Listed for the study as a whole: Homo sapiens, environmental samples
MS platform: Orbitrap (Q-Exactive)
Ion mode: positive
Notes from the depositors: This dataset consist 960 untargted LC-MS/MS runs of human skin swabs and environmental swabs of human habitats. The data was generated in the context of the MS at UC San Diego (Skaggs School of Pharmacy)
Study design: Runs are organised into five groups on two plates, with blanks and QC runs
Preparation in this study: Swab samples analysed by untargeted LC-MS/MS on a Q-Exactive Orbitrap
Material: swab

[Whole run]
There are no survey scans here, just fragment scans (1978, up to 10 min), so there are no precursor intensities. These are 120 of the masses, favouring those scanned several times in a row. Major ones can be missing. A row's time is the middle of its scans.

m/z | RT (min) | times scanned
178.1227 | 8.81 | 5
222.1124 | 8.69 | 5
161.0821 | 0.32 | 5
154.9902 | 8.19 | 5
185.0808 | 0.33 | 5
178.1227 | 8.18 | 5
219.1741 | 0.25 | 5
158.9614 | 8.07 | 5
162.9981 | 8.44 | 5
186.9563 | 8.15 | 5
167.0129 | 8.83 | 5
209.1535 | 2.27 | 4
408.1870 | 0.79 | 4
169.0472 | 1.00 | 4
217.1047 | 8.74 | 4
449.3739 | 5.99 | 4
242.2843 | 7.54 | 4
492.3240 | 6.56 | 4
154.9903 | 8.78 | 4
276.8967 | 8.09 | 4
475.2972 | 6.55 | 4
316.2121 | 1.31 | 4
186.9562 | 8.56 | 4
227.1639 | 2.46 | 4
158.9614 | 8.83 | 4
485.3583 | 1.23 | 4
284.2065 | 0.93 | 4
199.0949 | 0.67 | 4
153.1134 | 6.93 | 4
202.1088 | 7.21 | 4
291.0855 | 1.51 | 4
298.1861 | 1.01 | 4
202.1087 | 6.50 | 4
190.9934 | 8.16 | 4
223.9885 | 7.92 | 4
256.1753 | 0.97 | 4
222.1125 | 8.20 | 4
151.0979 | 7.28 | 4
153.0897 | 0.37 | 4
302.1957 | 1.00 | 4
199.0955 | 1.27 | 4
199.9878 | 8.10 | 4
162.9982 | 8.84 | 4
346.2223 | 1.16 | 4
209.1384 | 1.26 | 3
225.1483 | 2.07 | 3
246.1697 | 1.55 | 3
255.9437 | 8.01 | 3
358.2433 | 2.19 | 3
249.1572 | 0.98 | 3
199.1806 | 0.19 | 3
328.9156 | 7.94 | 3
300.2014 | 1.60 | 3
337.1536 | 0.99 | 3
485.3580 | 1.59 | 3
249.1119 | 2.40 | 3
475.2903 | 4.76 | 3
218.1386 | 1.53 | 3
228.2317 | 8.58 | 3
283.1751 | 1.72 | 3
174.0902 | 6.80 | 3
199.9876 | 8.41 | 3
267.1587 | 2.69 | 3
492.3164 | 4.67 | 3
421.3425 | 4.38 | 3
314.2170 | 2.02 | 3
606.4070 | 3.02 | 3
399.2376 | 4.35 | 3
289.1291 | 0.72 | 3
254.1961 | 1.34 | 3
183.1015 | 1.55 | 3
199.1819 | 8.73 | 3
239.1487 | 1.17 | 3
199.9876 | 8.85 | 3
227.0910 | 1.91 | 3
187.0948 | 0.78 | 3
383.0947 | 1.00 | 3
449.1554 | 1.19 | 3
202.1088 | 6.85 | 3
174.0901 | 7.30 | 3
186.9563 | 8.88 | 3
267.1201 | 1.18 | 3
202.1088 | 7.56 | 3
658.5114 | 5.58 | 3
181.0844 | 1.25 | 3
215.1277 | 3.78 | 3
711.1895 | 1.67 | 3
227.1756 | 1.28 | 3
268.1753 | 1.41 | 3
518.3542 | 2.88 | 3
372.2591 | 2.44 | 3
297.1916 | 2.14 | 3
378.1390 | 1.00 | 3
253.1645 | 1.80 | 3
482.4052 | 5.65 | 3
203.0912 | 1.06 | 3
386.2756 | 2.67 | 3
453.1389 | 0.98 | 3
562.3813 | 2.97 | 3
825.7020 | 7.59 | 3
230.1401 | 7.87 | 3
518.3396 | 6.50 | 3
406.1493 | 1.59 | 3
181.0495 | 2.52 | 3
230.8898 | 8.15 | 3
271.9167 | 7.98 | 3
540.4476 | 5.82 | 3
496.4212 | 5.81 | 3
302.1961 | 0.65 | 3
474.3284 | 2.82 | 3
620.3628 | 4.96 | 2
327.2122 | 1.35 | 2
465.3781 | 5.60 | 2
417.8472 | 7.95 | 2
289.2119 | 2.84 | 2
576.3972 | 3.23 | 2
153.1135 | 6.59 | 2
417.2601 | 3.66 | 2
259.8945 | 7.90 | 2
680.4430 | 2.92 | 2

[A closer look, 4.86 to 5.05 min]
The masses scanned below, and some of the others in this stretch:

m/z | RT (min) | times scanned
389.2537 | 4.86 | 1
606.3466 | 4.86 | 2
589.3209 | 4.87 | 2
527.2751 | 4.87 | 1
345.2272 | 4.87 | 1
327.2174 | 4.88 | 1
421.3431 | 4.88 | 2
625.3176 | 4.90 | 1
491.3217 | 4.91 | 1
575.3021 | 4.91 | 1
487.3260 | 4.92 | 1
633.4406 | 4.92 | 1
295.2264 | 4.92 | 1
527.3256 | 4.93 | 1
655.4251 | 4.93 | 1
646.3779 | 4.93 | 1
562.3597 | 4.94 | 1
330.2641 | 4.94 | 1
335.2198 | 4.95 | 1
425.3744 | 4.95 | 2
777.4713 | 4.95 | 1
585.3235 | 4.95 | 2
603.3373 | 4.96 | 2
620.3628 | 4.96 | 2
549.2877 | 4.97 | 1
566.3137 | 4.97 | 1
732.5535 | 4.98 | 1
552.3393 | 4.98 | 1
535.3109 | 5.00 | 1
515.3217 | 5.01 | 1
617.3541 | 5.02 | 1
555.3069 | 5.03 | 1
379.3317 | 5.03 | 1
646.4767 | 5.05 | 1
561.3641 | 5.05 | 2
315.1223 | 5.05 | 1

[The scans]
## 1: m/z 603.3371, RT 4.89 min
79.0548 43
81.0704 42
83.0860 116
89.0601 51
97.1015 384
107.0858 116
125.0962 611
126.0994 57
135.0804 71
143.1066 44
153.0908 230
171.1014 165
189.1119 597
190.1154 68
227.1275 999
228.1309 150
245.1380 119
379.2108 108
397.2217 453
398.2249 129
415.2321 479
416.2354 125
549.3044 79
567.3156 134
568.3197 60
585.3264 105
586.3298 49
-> Best ion formula, uncertain: C30H51O12+.

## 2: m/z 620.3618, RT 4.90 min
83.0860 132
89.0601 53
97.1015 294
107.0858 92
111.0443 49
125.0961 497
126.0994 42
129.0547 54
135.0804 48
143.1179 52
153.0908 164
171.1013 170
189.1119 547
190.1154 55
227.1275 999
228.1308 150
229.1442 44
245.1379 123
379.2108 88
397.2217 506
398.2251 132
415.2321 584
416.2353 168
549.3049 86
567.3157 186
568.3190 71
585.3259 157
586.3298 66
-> Precursor loses H2O + NH3 to 585.3259. Best ion formula, uncertain: C30H54NO12+.

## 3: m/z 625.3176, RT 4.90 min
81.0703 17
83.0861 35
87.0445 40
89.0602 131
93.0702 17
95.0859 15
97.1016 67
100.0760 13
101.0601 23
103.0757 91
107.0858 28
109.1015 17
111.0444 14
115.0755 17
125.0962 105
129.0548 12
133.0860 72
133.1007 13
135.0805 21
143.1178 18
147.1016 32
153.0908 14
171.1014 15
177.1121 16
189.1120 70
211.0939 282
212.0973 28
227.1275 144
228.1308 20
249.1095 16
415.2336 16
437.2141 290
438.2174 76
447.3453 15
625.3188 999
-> Best ion formula, uncertain: C30H50NaO12+.

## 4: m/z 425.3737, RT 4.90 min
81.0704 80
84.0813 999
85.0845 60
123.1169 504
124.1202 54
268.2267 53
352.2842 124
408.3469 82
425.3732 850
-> Ion C25H49N2O3+, likely [M+H]+ of C25H48N2O3; structure open. (p = 0.96). Likely class: Fatty Acyls.
Ranked candidates for C25H48N2O3 [M+H]+:
  CC1(C)CC(NC(=O)CCCCCCCCCCCCCCC(=O)O)CC(C)(C)N1 (in silico) 7%
  CCCCCCCCCCCCC(CC(=O)O)C(=O)NC1CC(C)(C)NC(C)(C)C1 4%
  not listed 89%

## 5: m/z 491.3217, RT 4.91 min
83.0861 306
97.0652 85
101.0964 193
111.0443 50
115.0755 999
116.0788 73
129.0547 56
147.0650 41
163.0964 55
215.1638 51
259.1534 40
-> Fragments with one fitting formula: 129.0547 C6H9O3+, 115.0755 C6H11O2+, 101.0964 C6H13O+, 97.0652 C6H9O+, 83.0861 C6H11+. Formula: undetermined. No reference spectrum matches.

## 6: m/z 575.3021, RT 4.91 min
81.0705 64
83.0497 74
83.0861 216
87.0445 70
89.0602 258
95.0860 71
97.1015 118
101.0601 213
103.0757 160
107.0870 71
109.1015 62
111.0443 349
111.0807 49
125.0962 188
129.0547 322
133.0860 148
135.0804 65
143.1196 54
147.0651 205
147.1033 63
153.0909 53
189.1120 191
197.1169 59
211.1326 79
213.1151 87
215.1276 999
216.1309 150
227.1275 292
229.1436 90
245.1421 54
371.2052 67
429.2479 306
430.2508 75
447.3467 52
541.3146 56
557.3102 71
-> Fragments with one fitting formula: 129.0547 C6H9O3+, 111.0443 C6H7O2+, 101.0601 C5H9O2+, 89.0602 C4H9O2+, 83.0861 C6H11+. Possible markers: 89.0602 (polyethylene glycol unit). Formula: undetermined. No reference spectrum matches.

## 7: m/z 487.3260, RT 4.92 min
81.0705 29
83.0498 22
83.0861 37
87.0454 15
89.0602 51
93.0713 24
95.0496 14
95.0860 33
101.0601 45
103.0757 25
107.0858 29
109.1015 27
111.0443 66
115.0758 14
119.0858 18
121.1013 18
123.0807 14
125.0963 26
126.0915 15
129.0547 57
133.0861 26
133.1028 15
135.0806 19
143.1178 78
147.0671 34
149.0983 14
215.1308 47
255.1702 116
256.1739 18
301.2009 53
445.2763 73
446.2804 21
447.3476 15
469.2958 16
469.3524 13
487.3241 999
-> Fragments with one fitting formula: 143.1178 C7H15N2O+, 129.0547 C6H9O3+, 111.0443 C6H7O2+, 101.0601 C5H9O2+, 89.0602 C4H9O2+. Possible markers: 89.0602 (polyethylene glycol unit). Formula: undetermined. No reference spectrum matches.

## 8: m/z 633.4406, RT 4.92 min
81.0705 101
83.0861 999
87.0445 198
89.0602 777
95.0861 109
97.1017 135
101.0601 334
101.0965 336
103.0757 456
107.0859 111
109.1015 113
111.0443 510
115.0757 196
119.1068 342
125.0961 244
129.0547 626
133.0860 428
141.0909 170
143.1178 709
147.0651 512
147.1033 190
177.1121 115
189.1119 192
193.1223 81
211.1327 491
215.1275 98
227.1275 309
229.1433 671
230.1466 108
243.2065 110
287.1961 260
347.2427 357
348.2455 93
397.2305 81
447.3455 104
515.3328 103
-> Fragments with one fitting formula: 143.1178 C7H15N2O+, 129.0547 C6H9O3+, 111.0443 C6H7O2+, 89.0602 C4H9O2+, 83.0861 C6H11+. Possible markers: 89.0602 (polyethylene glycol unit). Formula: undetermined. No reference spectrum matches.

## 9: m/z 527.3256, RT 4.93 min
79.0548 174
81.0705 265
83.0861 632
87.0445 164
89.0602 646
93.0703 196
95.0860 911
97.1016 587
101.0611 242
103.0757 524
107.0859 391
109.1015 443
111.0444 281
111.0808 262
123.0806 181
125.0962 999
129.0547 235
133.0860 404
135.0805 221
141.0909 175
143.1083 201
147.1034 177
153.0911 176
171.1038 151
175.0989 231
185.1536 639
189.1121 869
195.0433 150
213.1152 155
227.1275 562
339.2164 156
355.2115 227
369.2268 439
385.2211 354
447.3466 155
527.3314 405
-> Fragments with one fitting formula: 125.0962 C8H13O+, 97.1016 C7H13+, 95.0860 C7H11+, 89.0602 C4H9O2+, 83.0861 C6H11+. Possible markers: 89.0602 (polyethylene glycol unit). Formula: undetermined. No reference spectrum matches.

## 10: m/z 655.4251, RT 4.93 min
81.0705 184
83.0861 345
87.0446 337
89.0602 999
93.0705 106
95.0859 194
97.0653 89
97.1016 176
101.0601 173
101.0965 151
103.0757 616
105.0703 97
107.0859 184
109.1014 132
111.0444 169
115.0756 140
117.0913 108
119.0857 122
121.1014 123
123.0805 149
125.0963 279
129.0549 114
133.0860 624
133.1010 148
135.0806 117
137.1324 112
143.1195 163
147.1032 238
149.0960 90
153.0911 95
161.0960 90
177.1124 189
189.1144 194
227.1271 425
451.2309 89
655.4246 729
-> Fragments with one fitting formula: 125.0963 C8H13O+, 103.0757 C5H11O2+, 89.0602 C4H9O2+, 87.0446 C4H7O2+, 83.0861 C6H11+. Possible markers: 89.0602 (polyethylene glycol unit). Tentative formulas, best first: C32H63O13+, score 0.59. The first would be C32H62O13 as [M+H]+. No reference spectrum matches.

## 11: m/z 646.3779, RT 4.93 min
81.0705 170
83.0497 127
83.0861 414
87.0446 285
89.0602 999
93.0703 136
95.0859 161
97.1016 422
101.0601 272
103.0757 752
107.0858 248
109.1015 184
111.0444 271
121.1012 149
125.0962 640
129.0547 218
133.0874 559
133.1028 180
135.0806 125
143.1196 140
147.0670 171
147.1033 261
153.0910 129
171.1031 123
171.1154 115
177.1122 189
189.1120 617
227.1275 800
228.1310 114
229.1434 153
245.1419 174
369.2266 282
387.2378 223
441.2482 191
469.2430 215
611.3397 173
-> Fragments with one fitting formula: 125.0962 C8H13O+, 103.0757 C5H11O2+, 97.1016 C7H13+, 89.0602 C4H9O2+, 83.0861 C6H11+. Possible markers: 89.0602 (polyethylene glycol unit). Tentative formulas, best first: C32H56NO12+, score 0.26. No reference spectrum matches.

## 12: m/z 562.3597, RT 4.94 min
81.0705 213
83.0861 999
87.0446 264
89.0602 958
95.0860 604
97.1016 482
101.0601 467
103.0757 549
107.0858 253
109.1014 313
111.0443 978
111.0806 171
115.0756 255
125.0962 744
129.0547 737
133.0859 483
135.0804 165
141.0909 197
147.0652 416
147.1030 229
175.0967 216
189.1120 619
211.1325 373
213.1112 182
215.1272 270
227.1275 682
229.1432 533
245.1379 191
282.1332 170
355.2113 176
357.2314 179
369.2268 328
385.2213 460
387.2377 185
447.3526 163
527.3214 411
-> Ion C28H52NO10+, likely [M+NH4]+ of C28H48O10; structure open. This scan alone may not settle the call. (p = 0.77)

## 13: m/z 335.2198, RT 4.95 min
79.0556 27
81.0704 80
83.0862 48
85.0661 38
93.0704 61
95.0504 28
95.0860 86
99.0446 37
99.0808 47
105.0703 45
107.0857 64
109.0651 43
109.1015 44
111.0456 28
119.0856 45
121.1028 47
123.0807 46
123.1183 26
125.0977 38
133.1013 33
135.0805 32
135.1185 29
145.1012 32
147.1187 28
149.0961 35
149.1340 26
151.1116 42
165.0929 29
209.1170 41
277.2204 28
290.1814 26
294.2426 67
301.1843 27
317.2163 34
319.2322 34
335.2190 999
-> A weak lead: FA 18:2;O2, C18H32O4, [M+Na]+. (p = 0.53)

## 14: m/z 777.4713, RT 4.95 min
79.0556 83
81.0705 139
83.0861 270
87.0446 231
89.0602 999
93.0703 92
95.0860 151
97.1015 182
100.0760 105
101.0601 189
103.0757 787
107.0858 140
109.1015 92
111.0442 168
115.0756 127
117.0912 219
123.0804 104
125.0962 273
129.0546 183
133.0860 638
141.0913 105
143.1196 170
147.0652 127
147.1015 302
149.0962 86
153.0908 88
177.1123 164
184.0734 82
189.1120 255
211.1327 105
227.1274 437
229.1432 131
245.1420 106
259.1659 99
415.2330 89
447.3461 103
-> Fragments with one fitting formula: 147.1015 C7H15O3+, 125.0962 C8H13O+, 103.0757 C5H11O2+, 89.0602 C4H9O2+, 83.0861 C6H11+. Possible markers: 89.0602 (polyethylene glycol unit). Formula: undetermined. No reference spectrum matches.

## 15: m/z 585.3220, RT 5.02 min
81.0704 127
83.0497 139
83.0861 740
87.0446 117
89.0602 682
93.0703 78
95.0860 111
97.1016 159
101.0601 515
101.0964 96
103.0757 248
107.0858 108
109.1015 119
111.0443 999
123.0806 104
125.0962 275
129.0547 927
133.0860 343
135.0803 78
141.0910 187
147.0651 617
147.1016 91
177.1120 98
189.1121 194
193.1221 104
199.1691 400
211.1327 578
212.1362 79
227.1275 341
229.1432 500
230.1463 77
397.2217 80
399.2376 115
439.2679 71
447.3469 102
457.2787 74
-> Fragments with one fitting formula: 129.0547 C6H9O3+, 111.0443 C6H7O2+, 101.0601 C5H9O2+, 89.0602 C4H9O2+, 83.0861 C6H11+. Possible markers: 89.0602 (polyethylene glycol unit). Tentative formulas, best first: C25H49N2O13+, score 0.17. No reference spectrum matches.

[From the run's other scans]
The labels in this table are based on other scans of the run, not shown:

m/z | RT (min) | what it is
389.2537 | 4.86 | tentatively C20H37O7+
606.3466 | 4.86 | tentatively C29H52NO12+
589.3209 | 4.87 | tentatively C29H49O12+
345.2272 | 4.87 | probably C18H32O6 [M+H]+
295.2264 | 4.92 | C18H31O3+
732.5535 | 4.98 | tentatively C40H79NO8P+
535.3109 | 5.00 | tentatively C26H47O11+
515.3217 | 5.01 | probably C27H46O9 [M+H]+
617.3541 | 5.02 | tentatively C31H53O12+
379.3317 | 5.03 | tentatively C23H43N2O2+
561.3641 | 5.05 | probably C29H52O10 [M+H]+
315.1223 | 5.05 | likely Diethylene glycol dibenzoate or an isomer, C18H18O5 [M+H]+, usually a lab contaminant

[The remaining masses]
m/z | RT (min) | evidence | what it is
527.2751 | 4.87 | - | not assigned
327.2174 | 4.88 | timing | probably [M+H-H2O]+ of the molecule that gives 345.2272 (C18H32O6)
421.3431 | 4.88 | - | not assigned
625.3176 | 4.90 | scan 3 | tentatively C30H50NaO12+
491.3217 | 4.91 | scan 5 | not assigned
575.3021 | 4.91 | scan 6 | not assigned
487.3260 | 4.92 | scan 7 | not assigned
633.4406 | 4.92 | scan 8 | not assigned
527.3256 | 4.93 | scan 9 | not assigned
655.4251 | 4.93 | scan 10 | not assigned
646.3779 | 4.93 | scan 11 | not assigned
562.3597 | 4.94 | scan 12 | probably C28H48O10 [M+NH4]+
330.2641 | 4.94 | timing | probably [M+NH4]+ of the molecule that gives 335.2198 (tentatively FA 18:2;O2)
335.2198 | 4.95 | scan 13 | tentatively FA 18:2;O2, C18H32O4 [M+Na]+
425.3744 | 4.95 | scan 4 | probably C25H48N2O3 [M+H]+
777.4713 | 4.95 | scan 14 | not assigned
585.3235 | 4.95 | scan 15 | not assigned
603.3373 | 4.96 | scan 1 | tentatively C30H51O12+
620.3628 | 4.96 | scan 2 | tentatively C30H54NO12+
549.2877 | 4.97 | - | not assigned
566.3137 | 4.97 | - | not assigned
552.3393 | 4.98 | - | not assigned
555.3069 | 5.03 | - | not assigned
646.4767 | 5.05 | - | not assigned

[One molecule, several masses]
- At 4.87 min, 2 masses probably come from one molecule, C18H32O6: 345.2272 [M+H]+ and 327.2174 [M+H-H2O]+.
- At 4.95 min, 2 masses probably come from one molecule, tentatively FA 18:2;O2 (C18H32O4): 335.2198 [M+Na]+ and 330.2641 [M+NH4]+.